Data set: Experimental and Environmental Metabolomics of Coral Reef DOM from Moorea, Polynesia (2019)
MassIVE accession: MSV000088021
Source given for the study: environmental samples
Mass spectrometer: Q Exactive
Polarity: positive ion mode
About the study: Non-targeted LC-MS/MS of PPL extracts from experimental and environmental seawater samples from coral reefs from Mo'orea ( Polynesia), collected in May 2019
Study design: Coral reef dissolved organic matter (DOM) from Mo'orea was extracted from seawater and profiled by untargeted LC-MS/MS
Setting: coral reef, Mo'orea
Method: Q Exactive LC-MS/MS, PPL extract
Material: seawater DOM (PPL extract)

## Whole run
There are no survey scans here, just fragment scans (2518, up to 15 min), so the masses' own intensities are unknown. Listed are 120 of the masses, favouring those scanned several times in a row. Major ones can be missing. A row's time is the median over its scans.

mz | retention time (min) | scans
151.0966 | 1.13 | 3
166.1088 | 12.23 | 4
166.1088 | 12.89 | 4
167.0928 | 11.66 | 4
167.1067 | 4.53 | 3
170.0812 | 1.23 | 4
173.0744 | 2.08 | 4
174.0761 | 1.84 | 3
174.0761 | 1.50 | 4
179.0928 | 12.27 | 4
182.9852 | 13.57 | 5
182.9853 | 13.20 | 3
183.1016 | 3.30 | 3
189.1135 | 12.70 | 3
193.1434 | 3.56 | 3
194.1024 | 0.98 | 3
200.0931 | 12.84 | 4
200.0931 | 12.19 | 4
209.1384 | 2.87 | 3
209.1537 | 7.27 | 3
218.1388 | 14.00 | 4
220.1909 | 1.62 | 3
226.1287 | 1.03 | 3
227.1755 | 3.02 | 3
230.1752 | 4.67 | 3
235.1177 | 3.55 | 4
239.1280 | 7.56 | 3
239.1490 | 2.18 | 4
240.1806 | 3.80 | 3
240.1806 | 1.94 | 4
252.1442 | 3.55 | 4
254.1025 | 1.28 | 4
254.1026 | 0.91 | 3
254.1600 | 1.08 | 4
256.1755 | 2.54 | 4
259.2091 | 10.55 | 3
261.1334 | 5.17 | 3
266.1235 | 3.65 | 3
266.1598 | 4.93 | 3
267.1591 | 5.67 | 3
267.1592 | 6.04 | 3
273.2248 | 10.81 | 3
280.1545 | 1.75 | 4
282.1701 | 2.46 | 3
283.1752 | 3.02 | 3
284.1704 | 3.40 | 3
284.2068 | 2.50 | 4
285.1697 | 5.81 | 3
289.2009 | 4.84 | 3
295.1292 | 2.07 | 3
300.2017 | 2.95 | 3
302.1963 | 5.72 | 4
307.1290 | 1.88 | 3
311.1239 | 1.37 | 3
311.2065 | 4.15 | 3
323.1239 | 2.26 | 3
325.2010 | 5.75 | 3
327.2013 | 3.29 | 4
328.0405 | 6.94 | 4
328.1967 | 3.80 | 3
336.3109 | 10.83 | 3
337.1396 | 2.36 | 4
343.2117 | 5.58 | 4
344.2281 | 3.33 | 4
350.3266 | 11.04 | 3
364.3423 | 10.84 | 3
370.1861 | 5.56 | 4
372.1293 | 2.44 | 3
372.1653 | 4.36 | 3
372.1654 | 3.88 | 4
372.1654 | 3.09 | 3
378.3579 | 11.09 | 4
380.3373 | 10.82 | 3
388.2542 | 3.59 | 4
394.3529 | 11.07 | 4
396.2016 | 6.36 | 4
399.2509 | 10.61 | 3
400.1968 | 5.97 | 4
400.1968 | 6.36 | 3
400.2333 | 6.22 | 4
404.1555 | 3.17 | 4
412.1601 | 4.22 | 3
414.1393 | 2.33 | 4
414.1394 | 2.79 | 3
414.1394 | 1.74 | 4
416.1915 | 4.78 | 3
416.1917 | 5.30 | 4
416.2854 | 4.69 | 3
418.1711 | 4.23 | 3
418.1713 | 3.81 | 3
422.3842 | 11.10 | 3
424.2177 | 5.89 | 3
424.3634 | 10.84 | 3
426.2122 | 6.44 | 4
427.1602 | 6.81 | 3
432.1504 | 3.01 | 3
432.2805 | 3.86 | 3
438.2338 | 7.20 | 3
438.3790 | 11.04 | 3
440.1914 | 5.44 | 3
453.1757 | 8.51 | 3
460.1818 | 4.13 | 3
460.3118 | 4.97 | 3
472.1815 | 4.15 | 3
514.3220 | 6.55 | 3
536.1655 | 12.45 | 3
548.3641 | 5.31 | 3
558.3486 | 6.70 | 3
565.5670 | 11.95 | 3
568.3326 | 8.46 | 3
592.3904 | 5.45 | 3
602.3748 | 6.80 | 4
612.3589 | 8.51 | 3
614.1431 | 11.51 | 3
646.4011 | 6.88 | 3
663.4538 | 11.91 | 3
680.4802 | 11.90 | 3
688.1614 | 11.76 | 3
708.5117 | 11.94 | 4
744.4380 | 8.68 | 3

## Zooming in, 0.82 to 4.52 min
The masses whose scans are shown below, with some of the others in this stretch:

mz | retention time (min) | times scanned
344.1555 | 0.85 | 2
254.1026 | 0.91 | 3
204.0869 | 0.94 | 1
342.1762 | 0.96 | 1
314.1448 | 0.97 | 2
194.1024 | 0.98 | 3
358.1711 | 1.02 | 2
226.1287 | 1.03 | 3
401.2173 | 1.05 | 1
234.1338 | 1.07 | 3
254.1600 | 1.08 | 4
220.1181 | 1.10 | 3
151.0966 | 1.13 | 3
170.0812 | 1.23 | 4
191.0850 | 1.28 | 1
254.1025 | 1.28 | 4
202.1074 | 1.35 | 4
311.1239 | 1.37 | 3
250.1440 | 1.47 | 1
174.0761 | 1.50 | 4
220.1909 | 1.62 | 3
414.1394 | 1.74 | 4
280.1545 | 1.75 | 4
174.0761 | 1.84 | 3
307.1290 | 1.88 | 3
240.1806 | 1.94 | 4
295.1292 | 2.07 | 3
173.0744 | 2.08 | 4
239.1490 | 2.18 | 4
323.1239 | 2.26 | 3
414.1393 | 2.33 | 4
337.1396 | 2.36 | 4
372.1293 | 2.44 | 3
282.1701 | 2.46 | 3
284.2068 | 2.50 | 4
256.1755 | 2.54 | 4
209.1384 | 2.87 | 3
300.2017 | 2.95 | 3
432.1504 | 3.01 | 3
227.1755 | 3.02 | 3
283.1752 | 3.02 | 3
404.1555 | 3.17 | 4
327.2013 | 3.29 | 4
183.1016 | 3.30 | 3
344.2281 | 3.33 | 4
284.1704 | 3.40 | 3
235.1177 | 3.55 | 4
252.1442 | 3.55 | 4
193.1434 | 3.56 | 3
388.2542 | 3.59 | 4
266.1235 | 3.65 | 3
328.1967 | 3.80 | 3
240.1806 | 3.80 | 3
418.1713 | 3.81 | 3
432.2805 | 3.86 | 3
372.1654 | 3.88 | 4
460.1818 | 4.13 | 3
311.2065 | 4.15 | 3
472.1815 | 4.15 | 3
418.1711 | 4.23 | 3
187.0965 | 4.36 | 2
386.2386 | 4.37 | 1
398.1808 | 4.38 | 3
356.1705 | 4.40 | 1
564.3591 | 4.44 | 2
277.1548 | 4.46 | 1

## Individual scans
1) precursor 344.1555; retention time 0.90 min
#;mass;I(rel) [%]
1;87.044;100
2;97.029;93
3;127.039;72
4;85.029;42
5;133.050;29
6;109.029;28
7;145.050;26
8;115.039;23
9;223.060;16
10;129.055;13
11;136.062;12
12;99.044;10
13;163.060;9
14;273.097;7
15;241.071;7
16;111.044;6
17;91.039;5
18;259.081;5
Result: Likely formula C12H22O10 ([M+NH4]+, ion C12H26NO10+). (p = 1.00). Likely class: Organooxygen compounds.
Peak formulas, by exact mass:
m/z 85.029 C4H5O2+
m/z 87.044 C4H7O2+
m/z 91.039 C3H7O3+
m/z 97.029 C5H5O2+
m/z 99.044 C5H7O2+
m/z 109.029 C6H5O2+
m/z 111.044 C6H7O2+
m/z 115.039 C5H7O3+
m/z 127.039 C6H7O3+
m/z 129.055 C6H9O3+
m/z 133.050 C5H9O4+
m/z 145.050 C6H9O4+
m/z 163.060 C6H11O5+
m/z 241.071 C11H13O6+
m/z 259.081 C11H15O7+
m/z 273.097 C12H17O7+

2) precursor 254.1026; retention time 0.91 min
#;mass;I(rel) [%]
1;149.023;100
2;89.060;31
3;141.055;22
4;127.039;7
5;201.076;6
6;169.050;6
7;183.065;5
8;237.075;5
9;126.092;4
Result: The ion is C12H16NO5+. (p = 0.99).
Peak formulas, by exact mass:
m/z 89.060 C4H9O2+
m/z 126.092 C7H12NO+
m/z 127.039 C6H7O3+
m/z 141.055 C7H9O3+
m/z 149.023 C8H5O3+
m/z 169.050 C8H9O4+ loss of C4H7NO
m/z 183.065 C9H11O4+ loss of C3H5NO
m/z 201.076 C9H13O5+ loss of C3H3N
m/z 237.075 C12H13O5+ loss of NH3

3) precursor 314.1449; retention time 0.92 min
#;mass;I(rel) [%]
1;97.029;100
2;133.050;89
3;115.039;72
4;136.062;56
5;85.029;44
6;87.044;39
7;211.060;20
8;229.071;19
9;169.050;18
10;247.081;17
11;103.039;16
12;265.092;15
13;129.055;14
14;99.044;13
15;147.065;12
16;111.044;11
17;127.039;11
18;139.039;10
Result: Likely formula C11H20O9 ([M+NH4]+, ion C11H24NO9+). (p = 0.98). Likely class: Organooxygen compounds.
Peak formulas, by exact mass:
m/z 85.029 C4H5O2+
m/z 87.044 C4H7O2+
m/z 97.029 C5H5O2+
m/z 99.044 C5H7O2+
m/z 103.039 C4H7O3+
m/z 111.044 C6H7O2+
m/z 115.039 C5H7O3+
m/z 127.039 C6H7O3+
m/z 129.055 C6H9O3+
m/z 133.050 C5H9O4+
m/z 139.039 C7H7O3+
m/z 147.065 C6H11O4+
m/z 169.050 C8H9O4+
m/z 211.060 C10H11O5+
m/z 229.071 C10H13O6+
m/z 247.081 C10H15O7+
m/z 265.092 C10H17O8+

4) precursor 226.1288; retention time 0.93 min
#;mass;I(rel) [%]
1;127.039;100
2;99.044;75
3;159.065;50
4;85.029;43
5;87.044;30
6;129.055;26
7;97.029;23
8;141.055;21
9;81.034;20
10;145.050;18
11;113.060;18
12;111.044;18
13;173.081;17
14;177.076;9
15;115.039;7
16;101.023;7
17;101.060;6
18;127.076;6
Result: Likely formula C8H16O6 ([M+NH4]+, ion C8H20NO6+). (p = 0.97). Likely class: Organooxygen compounds.
Peak formulas, by exact mass:
m/z 81.034 C5H5O+
m/z 85.029 C4H5O2+
m/z 87.044 C4H7O2+
m/z 97.029 C5H5O2+
m/z 99.044 C5H7O2+
m/z 101.023 C4H5O3+
m/z 101.060 C5H9O2+
m/z 111.044 C6H7O2+
m/z 113.060 C6H9O2+
m/z 115.039 C5H7O3+
m/z 127.039 C6H7O3+
m/z 127.076 C7H11O2+
m/z 129.055 C6H9O3+
m/z 141.055 C7H9O3+
m/z 145.050 C6H9O4+
m/z 159.065 C7H11O4+
m/z 173.081 C8H13O4+ loss of 2 H2O + NH3
m/z 177.076 C7H13O5+

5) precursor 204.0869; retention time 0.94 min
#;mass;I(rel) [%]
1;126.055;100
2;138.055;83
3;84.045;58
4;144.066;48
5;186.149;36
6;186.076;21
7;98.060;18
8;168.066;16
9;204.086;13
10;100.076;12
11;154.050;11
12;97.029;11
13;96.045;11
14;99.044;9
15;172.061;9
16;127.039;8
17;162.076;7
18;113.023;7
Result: The ion is C8H14NO5+. (p = 1.00).
Peak formulas, by exact mass:
m/z 84.045 C4H6NO+
m/z 96.045 C5H6NO+
m/z 97.029 C5H5O2+
m/z 98.060 C5H8NO+
m/z 99.044 C5H7O2+
m/z 100.076 C5H10NO+
m/z 113.023 C5H5O3+ loss of C3H9NO2
m/z 126.055 C6H8NO2+ loss of C2H6O3
m/z 127.039 C6H7O3+ loss of C2H7NO2
m/z 138.055 C7H8NO2+
m/z 144.066 C6H10NO3+ loss of C2H4O2
m/z 154.050 C7H8NO3+
m/z 162.076 C6H12NO4+ loss of C2H2O
m/z 168.066 C8H10NO3+ loss of 2 H2O
m/z 172.061 C7H10NO4+ loss of CH4O
m/z 186.076 C8H12NO4+ loss of H2O
m/z 204.086 C8H14NO5+ (precursor)

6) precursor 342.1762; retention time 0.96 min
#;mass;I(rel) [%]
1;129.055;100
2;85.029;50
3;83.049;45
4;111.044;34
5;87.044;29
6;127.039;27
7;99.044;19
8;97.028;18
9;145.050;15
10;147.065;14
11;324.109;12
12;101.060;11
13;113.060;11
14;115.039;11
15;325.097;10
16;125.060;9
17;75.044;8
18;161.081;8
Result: Likely formula C13H24O9 ([M+NH4]+, ion C13H28NO9+). (p = 0.99).
Peak formulas, by exact mass:
m/z 75.044 C3H7O2+
m/z 83.049 C5H7O+
m/z 85.029 C4H5O2+
m/z 87.044 C4H7O2+
m/z 97.028 C5H5O2+
m/z 99.044 C5H7O2+
m/z 101.060 C5H9O2+
m/z 111.044 C6H7O2+
m/z 113.060 C6H9O2+
m/z 115.039 C5H7O3+
m/z 125.060 C7H9O2+
m/z 127.039 C6H7O3+
m/z 129.055 C6H9O3+
m/z 145.050 C6H9O4+
m/z 147.065 C6H11O4+
m/z 161.081 C7H13O4+

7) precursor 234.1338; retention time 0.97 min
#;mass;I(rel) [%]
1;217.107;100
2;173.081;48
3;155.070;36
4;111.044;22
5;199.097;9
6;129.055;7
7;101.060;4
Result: The ion is C10H20NO5+. (p = 1.00).
Peak formulas, by exact mass:
m/z 101.060 C5H9O2+
m/z 111.044 C6H7O2+
m/z 129.055 C6H9O3+
m/z 155.070 C8H11O3+
m/z 173.081 C8H13O4+ loss of C2H7NO
m/z 199.097 C10H15O4+ loss of H2O + NH3
m/z 217.107 C10H17O5+ loss of NH3

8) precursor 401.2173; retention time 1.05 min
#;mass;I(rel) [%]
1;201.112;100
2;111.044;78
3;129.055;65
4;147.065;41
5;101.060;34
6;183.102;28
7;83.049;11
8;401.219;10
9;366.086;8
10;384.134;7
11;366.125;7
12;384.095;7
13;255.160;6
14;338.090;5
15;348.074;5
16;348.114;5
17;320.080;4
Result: The ion is C20H33O8+. (p = 1.00). Likely class: Carboxylic acids and derivatives.
Peak formulas, by exact mass:
m/z 83.049 C5H7O+
m/z 101.060 C5H9O2+
m/z 111.044 C6H7O2+
m/z 129.055 C6H9O3+
m/z 147.065 C6H11O4+
m/z 183.102 C10H15O3+
m/z 201.112 C10H17O4+
m/z 255.160 C14H23O4+
m/z 401.219 C20H33O8+ (precursor)

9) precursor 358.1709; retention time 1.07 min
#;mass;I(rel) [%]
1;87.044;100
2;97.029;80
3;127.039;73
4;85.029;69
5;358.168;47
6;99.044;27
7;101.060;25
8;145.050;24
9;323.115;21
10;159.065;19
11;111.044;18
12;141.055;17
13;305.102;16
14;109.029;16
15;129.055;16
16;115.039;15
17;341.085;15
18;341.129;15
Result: Likely formula C13H24O10 ([M+NH4]+, ion C13H28NO10+). (p = 0.95). Likely class: Organooxygen compounds.
Peak formulas, by exact mass:
m/z 85.029 C4H5O2+
m/z 87.044 C4H7O2+
m/z 97.029 C5H5O2+
m/z 99.044 C5H7O2+
m/z 101.060 C5H9O2+
m/z 109.029 C6H5O2+
m/z 111.044 C6H7O2+
m/z 115.039 C5H7O3+
m/z 127.039 C6H7O3+
m/z 129.055 C6H9O3+
m/z 141.055 C7H9O3+
m/z 145.050 C6H9O4+
m/z 159.065 C7H11O4+
m/z 358.168 C13H28NO10+ (precursor)

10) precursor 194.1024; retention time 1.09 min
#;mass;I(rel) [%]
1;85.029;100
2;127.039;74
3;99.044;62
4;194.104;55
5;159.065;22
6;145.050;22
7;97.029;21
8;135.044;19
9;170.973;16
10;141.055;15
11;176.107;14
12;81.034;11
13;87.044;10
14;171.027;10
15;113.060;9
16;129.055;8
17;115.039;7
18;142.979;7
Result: Likely formula C7H12O5 ([M+NH4]+, ion C7H16NO5+). (p = 0.97).
Peak formulas, by exact mass:
m/z 81.034 C5H5O+
m/z 85.029 C4H5O2+
m/z 87.044 C4H7O2+
m/z 97.029 C5H5O2+
m/z 99.044 C5H7O2+
m/z 113.060 C6H9O2+
m/z 115.039 C5H7O3+
m/z 127.039 C6H7O3+
m/z 129.055 C6H9O3+
m/z 141.055 C7H9O3+ loss of 2 H2O + NH3
m/z 145.050 C6H9O4+
m/z 159.065 C7H11O4+ loss of H2O + NH3
m/z 194.104 C7H16NO5+ (precursor)

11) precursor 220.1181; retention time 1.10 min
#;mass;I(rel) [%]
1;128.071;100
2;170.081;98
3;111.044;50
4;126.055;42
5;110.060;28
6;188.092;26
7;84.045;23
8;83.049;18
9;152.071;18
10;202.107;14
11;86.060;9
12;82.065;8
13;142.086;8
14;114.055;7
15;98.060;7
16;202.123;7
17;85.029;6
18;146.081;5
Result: Likely formula C9H17NO5 ([M+H]+, ion C9H18NO5+). (p = 0.99). Likely class: Organooxygen compounds.
Peak formulas, by exact mass:
m/z 82.065 C5H8N+
m/z 83.049 C5H7O+
m/z 84.045 C4H6NO+
m/z 85.029 C4H5O2+
m/z 86.060 C4H8NO+
m/z 98.060 C5H8NO+
m/z 110.060 C6H8NO+
m/z 111.044 C6H7O2+
m/z 114.055 C5H8NO2+
m/z 126.055 C6H8NO2+
m/z 128.071 C6H10NO2+ loss of C3H8O3
m/z 142.086 C7H12NO2+ loss of C2H6O3
m/z 146.081 C6H12NO3+ loss of C3H6O2
m/z 152.071 C8H10NO2+
m/z 170.081 C8H12NO3+
m/z 188.092 C8H14NO4+ loss of CH4O
m/z 202.107 C9H16NO4+ loss of H2O

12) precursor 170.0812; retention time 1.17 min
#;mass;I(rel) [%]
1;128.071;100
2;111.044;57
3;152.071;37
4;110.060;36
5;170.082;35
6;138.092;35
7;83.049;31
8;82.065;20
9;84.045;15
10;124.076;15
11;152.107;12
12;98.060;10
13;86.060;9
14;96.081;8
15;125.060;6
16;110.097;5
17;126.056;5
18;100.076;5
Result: The ion is C8H12NO3+. May be an in-source fragment. (p = 1.00).
Peak formulas, by exact mass:
m/z 82.065 C5H8N+ loss of C3H4O3
m/z 83.049 C5H7O+ loss of C3H5NO2
m/z 84.045 C4H6NO+ loss of C4H6O2
m/z 86.060 C4H8NO+ loss of C4H4O2
m/z 96.081 C6H10N+ loss of C2H2O3
m/z 98.060 C5H8NO+ loss of C3H4O2
m/z 100.076 C5H10NO+ loss of C3H2O2
m/z 110.060 C6H8NO+ loss of C2H4O2
m/z 111.044 C6H7O2+ loss of C2H5NO
m/z 124.076 C7H10NO+ loss of CH2O2
m/z 125.060 C7H9O2+ loss of CH3NO
m/z 126.056 C6H8NO2+ loss of C2H4O
m/z 128.071 C6H10NO2+ loss of C2H2O
m/z 152.071 C8H10NO2+ loss of H2O
m/z 170.082 C8H12NO3+ (precursor)

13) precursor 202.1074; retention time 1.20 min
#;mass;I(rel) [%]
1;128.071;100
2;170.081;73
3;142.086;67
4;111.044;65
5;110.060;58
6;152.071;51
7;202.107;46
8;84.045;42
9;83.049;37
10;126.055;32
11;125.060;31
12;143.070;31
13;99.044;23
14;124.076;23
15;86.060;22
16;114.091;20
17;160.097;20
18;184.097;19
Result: The ion is C9H16NO4+. (p = 1.00).
Peak formulas, by exact mass:
m/z 83.049 C5H7O+
m/z 84.045 C4H6NO+
m/z 86.060 C4H8NO+
m/z 99.044 C5H7O2+
m/z 110.060 C6H8NO+ loss of C3H8O3
m/z 111.044 C6H7O2+ loss of C3H9NO2
m/z 114.091 C6H12NO+ loss of C3H4O3
m/z 124.076 C7H10NO+ loss of C2H6O3
m/z 125.060 C7H9O2+ loss of C2H7NO2
m/z 126.055 C6H8NO2+ loss of C3H8O2
m/z 128.071 C6H10NO2+ loss of C3H6O2
m/z 142.086 C7H12NO2+ loss of C2H4O2
m/z 143.070 C7H11O3+ loss of C2H5NO
m/z 152.071 C8H10NO2+
m/z 160.097 C7H14NO3+ loss of C2H2O
m/z 170.081 C8H12NO3+ loss of CH4O
m/z 184.097 C9H14NO3+ loss of H2O
m/z 202.107 C9H16NO4+ (precursor)

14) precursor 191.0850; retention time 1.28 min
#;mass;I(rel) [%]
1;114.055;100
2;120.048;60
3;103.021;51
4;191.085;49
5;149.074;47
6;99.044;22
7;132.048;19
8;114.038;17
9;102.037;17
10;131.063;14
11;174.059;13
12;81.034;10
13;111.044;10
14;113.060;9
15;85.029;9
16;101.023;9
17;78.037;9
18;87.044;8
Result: Likely formula C7H14N2O2S ([M+H]+, ion C7H15N2O2S+). (p = 0.87).
Structure candidates for C7H14N2O2S [M+H]+, most likely first:
S-[2-(3-aminopropanoylamino)ethyl] ethanethioate, CC(=O)SCCNC(=O)CCN (0.20)
CC(=O)NCCC(=O)SCCN (in silico) (0.04)
none of these (0.76)
Peak formulas, by exact mass:
m/z 78.037 C2H8NS+
m/z 81.034 C5H5O+
m/z 85.029 C4H5O2+
m/z 87.044 C4H7O2+
m/z 99.044 C5H7O2+ loss of C2H8N2S
m/z 102.037 C4H8NS+ loss of C3H7NO2
m/z 103.021 C4H7OS+ loss of C3H8N2O
m/z 111.044 C6H7O2+
m/z 113.060 C6H9O2+ loss of CH6N2S
m/z 114.038 C5H8NS+ loss of C2H7NO2
m/z 114.055 C5H8NO2+ loss of C2H7NS
m/z 120.048 C4H10NOS+ loss of C3H5NO
m/z 131.063 C5H11N2S+ loss of C2H4O2
m/z 132.048 C5H10NOS+ loss of C2H5NO
m/z 149.074 C5H13N2OS+ loss of C2H2O
m/z 174.059 C7H12NO2S+ loss of NH3
m/z 191.085 C7H15N2O2S+ (precursor)

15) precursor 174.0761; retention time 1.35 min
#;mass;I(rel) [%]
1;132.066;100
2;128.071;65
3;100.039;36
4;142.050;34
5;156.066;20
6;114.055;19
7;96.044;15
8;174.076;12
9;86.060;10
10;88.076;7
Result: Likely formula C7H11NO4 ([M+H]+, ion C7H12NO4+). (p = 1.00). Likely class: Carboxylic acids and derivatives.
Peak formulas, by exact mass:
m/z 86.060 C4H8NO+ loss of C3H4O3
m/z 88.076 C4H10NO+ loss of C3H2O3
m/z 96.044 C5H6NO+ loss of C2H6O3
m/z 100.039 C4H6NO2+ loss of C3H6O2
m/z 114.055 C5H8NO2+ loss of C2H4O2
m/z 128.071 C6H10NO2+ loss of CH2O2
m/z 132.066 C5H10NO3+ loss of C2H2O
m/z 142.050 C6H8NO3+ loss of CH4O
m/z 156.066 C7H10NO3+ loss of H2O
m/z 174.076 C7H12NO4+ (precursor)

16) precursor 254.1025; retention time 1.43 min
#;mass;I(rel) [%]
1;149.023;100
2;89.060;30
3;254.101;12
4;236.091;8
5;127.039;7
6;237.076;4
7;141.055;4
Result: The ion is C12H16NO5+. (p = 0.99).
Structure candidates for C12H12O5 [M+NH4]+, most likely first:
O=C1OCCOCCOC(=O)c2ccccc21 (0.23)
none of these (0.77)
Peak formulas, by exact mass:
m/z 89.060 C4H9O2+
m/z 127.039 C6H7O3+
m/z 141.055 C7H9O3+
m/z 149.023 C8H5O3+
m/z 236.091 C12H14NO4+ loss of H2O
m/z 237.076 C12H13O5+ loss of NH3
m/z 254.101 C12H16NO5+ (precursor)

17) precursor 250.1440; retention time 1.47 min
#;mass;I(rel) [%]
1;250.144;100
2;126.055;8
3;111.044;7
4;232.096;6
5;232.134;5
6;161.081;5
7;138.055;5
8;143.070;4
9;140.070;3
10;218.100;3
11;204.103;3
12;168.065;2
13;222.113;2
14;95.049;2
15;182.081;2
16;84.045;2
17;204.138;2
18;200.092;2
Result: The ion is C14H20NO3+. (p = 0.99).
Peak formulas, by exact mass:
m/z 84.045 C4H6NO+
m/z 95.049 C6H7O+
m/z 111.044 C6H7O2+
m/z 126.055 C6H8NO2+
m/z 138.055 C7H8NO2+
m/z 140.070 C7H10NO2+
m/z 143.070 C7H11O3+
m/z 168.065 C8H10NO3+ loss of C6H10
m/z 182.081 C9H12NO3+ loss of C5H8
m/z 204.103 C12H14NO2+ loss of C2H6O
m/z 204.138 C13H18NO+ loss of CH2O2
m/z 222.113 C12H16NO3+ loss of C2H4
m/z 232.134 C14H18NO2+ loss of H2O
m/z 250.144 C14H20NO3+ (precursor)

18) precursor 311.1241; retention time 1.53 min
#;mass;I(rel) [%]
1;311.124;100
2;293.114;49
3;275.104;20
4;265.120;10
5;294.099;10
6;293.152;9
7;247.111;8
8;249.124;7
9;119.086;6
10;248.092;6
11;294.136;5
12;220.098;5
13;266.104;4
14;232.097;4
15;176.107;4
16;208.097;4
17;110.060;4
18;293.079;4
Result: Likely formula C14H18N2O6 ([M+H]+, ion C14H19N2O6+). (p = 0.85).
Peak formulas, by exact mass:
m/z 110.060 C6H8NO+
m/z 119.086 C9H11+
m/z 176.107 C11H14NO+
m/z 208.097 C11H14NO3+
m/z 220.098 C12H14NO3+ loss of C2H5NO3
m/z 232.097 C13H14NO3+ loss of CH5NO3
m/z 248.092 C13H14NO4+ loss of CH5NO2
m/z 249.124 C13H17N2O3+ loss of CH2O3
m/z 275.104 C14H15N2O4+ loss of 2 H2O
m/z 293.114 C14H17N2O5+ loss of H2O
m/z 311.124 C14H19N2O6+ (precursor)

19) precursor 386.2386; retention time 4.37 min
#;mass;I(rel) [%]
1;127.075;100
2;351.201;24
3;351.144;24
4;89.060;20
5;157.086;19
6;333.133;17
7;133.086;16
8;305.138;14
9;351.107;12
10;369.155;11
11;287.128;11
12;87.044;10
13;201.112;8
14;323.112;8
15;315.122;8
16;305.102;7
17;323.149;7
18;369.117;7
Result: Likely formula C16H32O9 ([M+NH4]+, ion C16H36NO9+). (p = 0.92).
Peak formulas, by exact mass:
m/z 87.044 C4H7O2+
m/z 89.060 C4H9O2+
m/z 127.075 C7H11O2+
m/z 133.086 C6H13O3+
m/z 157.086 C8H13O3+
m/z 201.112 C10H17O4+
m/z 351.201 C16H31O8+ loss of H2O + NH3

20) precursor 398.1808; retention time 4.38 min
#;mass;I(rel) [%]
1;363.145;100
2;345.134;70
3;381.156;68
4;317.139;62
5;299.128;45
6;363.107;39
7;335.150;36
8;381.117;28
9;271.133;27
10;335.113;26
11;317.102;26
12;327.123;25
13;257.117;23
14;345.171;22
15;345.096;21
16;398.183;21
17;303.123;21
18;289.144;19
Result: Likely formula C19H24O8 ([M+NH4]+, ion C19H28NO8+). (p = 0.98).
Peak formulas, by exact mass:
m/z 257.117 C16H17O3+
m/z 271.133 C17H19O3+
m/z 289.144 C17H21O4+
m/z 299.128 C18H19O4+
m/z 303.123 C17H19O5+
m/z 317.102 C17H17O6+
m/z 317.139 C18H21O5+
m/z 327.123 C19H19O5+
m/z 335.113 C17H19O7+
m/z 335.150 C18H23O6+ loss of CH5NO2
m/z 345.134 C19H21O6+ loss of 2 H2O + NH3
m/z 363.145 C19H23O7+ loss of H2O + NH3
m/z 381.156 C19H25O8+ loss of NH3
m/z 398.183 C19H28NO8+ (precursor)

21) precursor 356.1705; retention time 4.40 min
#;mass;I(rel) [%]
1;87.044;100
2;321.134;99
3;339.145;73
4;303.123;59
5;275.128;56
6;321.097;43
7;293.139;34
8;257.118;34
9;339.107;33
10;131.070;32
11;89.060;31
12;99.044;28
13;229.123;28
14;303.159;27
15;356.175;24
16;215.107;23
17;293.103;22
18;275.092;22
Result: The ion is C17H26NO7+. (p = 1.00).
Peak formulas, by exact mass:
m/z 87.044 C4H7O2+
m/z 89.060 C4H9O2+
m/z 99.044 C5H7O2+
m/z 131.070 C6H11O3+
m/z 215.107 C14H15O2+
m/z 229.123 C15H17O2+
m/z 257.118 C16H17O3+
m/z 275.092 C15H15O5+
m/z 275.128 C16H19O4+
m/z 293.103 C15H17O6+
m/z 293.139 C16H21O5+ loss of CH5NO2
m/z 303.123 C17H19O5+ loss of 2 H2O + NH3
m/z 321.134 C17H21O6+ loss of H2O + NH3
m/z 339.145 C17H23O7+ loss of NH3
m/z 356.175 C17H26NO7+ (precursor)

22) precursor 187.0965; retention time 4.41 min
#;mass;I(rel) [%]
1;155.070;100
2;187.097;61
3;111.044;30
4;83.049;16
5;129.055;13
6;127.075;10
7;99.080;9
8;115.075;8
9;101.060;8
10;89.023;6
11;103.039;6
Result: The ion is C9H15O4+. (p = 0.99).
Peak formulas, by exact mass:
m/z 83.049 C5H7O+
m/z 89.023 C3H5O3+ loss of C6H10O
m/z 99.080 C6H11O+ loss of C3H4O3
m/z 101.060 C5H9O2+ loss of C4H6O2
m/z 103.039 C4H7O3+ loss of C5H8O
m/z 111.044 C6H7O2+ loss of C3H8O2
m/z 115.075 C6H11O2+ loss of C3H4O2
m/z 127.075 C7H11O2+ loss of C2H4O2
m/z 129.055 C6H9O3+ loss of C3H6O
m/z 155.070 C8H11O3+ loss of CH4O
m/z 187.097 C9H15O4+ (precursor)

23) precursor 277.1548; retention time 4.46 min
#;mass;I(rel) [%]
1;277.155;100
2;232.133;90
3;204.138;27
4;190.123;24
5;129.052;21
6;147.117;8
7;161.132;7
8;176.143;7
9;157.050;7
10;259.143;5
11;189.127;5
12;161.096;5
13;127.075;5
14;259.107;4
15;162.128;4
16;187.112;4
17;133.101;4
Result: Likely formula C15H20N2O3 ([M+H]+, ion C15H21N2O3+). (p = 0.88).
Peak formulas, by exact mass:
m/z 127.075 C7H11O2+
m/z 133.101 C10H13+
m/z 147.117 C11H15+
m/z 161.096 C11H13O+
m/z 161.132 C12H17+
m/z 162.128 C11H16N+
m/z 176.143 C12H18N+
m/z 187.112 C13H15O+ loss of C2H6N2O2
m/z 189.127 C13H17O+ loss of C2H4N2O2
m/z 190.123 C12H16NO+ loss of C3H5NO2
m/z 204.138 C13H18NO+ loss of C2H3NO2
m/z 232.133 C14H18NO2+ loss of CH3NO
m/z 277.155 C15H21N2O3+ (precursor)

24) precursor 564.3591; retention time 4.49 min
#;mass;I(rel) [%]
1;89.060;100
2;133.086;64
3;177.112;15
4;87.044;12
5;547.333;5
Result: dodecaethylene glycol, C24H50O13, [M+NH4]+, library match (level 2). SMILES O(CCOCCO)CCOCCOCCOCCOCCOCCOCCOCCOCCOCCO. Belongs to Organooxygen compounds.
Peak formulas, by exact mass:
m/z 87.044 C4H7O2+
m/z 89.060 C4H9O2+
m/z 133.086 C6H13O3+
m/z 177.112 C8H17O4+
m/z 547.333 C24H51O13+ loss of NH3

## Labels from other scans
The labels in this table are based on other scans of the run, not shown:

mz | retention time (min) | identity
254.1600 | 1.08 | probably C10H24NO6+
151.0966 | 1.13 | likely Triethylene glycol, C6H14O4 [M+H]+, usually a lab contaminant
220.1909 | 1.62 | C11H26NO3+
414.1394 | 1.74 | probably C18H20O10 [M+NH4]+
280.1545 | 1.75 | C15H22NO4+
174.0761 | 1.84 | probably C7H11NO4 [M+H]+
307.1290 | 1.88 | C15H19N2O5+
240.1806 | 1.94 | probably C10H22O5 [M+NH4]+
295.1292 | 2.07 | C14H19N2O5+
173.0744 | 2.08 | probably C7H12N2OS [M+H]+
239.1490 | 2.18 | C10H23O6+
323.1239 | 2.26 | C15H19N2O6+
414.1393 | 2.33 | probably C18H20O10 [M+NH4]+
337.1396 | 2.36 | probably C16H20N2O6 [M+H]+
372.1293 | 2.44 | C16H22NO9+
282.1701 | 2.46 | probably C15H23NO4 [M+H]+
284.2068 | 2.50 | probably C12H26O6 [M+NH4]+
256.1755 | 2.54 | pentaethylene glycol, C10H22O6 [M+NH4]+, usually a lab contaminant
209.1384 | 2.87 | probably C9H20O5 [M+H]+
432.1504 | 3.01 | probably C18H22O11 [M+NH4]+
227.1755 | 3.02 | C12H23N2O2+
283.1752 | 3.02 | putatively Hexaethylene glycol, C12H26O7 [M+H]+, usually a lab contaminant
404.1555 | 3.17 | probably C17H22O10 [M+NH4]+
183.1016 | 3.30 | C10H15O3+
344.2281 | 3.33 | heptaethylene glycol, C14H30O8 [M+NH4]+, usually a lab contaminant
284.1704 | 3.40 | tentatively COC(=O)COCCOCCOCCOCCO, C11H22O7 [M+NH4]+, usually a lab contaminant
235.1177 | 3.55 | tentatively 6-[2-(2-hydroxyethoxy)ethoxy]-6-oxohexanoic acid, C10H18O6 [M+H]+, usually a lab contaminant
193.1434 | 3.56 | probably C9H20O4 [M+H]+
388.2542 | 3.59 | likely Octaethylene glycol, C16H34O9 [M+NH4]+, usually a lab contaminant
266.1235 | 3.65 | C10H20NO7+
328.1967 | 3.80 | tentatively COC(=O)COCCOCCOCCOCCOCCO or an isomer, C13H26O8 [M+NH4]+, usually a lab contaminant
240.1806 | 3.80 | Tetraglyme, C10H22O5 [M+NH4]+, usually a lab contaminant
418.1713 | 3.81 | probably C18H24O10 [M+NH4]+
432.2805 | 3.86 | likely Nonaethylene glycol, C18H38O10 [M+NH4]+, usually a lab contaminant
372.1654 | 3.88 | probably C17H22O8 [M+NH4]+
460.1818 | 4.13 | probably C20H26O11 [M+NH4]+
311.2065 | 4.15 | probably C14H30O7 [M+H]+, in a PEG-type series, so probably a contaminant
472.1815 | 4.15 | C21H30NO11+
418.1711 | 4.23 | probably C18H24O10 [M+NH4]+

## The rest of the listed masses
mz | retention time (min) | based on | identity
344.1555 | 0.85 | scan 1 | probably C12H22O10 [M+NH4]+
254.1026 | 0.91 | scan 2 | C12H16NO5+
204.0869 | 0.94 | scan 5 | C8H14NO5+
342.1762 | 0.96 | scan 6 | probably C13H24O9 [M+NH4]+
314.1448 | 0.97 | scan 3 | probably C11H20O9 [M+NH4]+
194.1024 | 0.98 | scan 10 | probably C7H12O5 [M+NH4]+
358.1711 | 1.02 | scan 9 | probably C13H24O10 [M+NH4]+
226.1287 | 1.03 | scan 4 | probably C8H16O6 [M+NH4]+
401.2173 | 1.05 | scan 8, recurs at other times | C20H33O8+ (perhaps background, or a peak's tail)
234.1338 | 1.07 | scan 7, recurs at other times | C10H20NO5+ (perhaps background, or a peak's tail)
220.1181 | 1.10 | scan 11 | probably C9H17NO5 [M+H]+
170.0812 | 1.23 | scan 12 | C8H12NO3+
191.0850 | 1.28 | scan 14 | probably C7H14N2O2S [M+H]+
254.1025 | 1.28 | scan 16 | C12H16NO5+
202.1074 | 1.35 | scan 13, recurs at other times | C9H16NO4+ (perhaps background, or a peak's tail)
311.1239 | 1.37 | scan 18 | probably C14H18N2O6 [M+H]+
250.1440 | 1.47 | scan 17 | C14H20NO3+
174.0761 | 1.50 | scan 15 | probably C7H11NO4 [M+H]+
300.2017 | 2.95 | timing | probably [M+NH4]+ of the molecule that gives 283.1752 (putatively Hexaethylene glycol), usually a lab contaminant
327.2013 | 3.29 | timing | probably [M+H]+ of the molecule that gives 344.2281 (heptaethylene glycol), usually a lab contaminant
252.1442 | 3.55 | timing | probably [M+NH4]+ of the molecule that gives 235.1177 (C10H18O6), usually a lab contaminant
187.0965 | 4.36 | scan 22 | C9H15O4+
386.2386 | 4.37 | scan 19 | probably C16H32O9 [M+NH4]+, in a PEG-type series, so probably a contaminant
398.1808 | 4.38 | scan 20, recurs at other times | probably C19H24O8 [M+NH4]+ (perhaps background, or a peak's tail)
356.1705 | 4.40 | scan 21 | C17H26NO7+
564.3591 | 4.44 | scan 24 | putatively dodecaethylene glycol, C24H50O13 [M+NH4]+, usually a lab contaminant
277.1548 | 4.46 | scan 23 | probably C15H20N2O3 [M+H]+

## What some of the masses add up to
- At 3.02 min, 2 masses probably come from one molecule, putatively Hexaethylene glycol (C12H26O7), usually a lab contaminant: 283.1752 [M+H]+ and 300.2017 [M+NH4]+.
- At 3.33 min, 2 masses probably come from one molecule, heptaethylene glycol (C14H30O8), usually a lab contaminant: 344.2281 [M+NH4]+ and 327.2013 [M+H]+.
- At 3.55 min, 2 masses probably come from one molecule, tentatively 6-[2-(2-hydroxyethoxy)ethoxy]-6-oxohexanoic acid (C10H18O6), usually a lab contaminant: 235.1177 [M+H]+ and 252.1442 [M+NH4]+.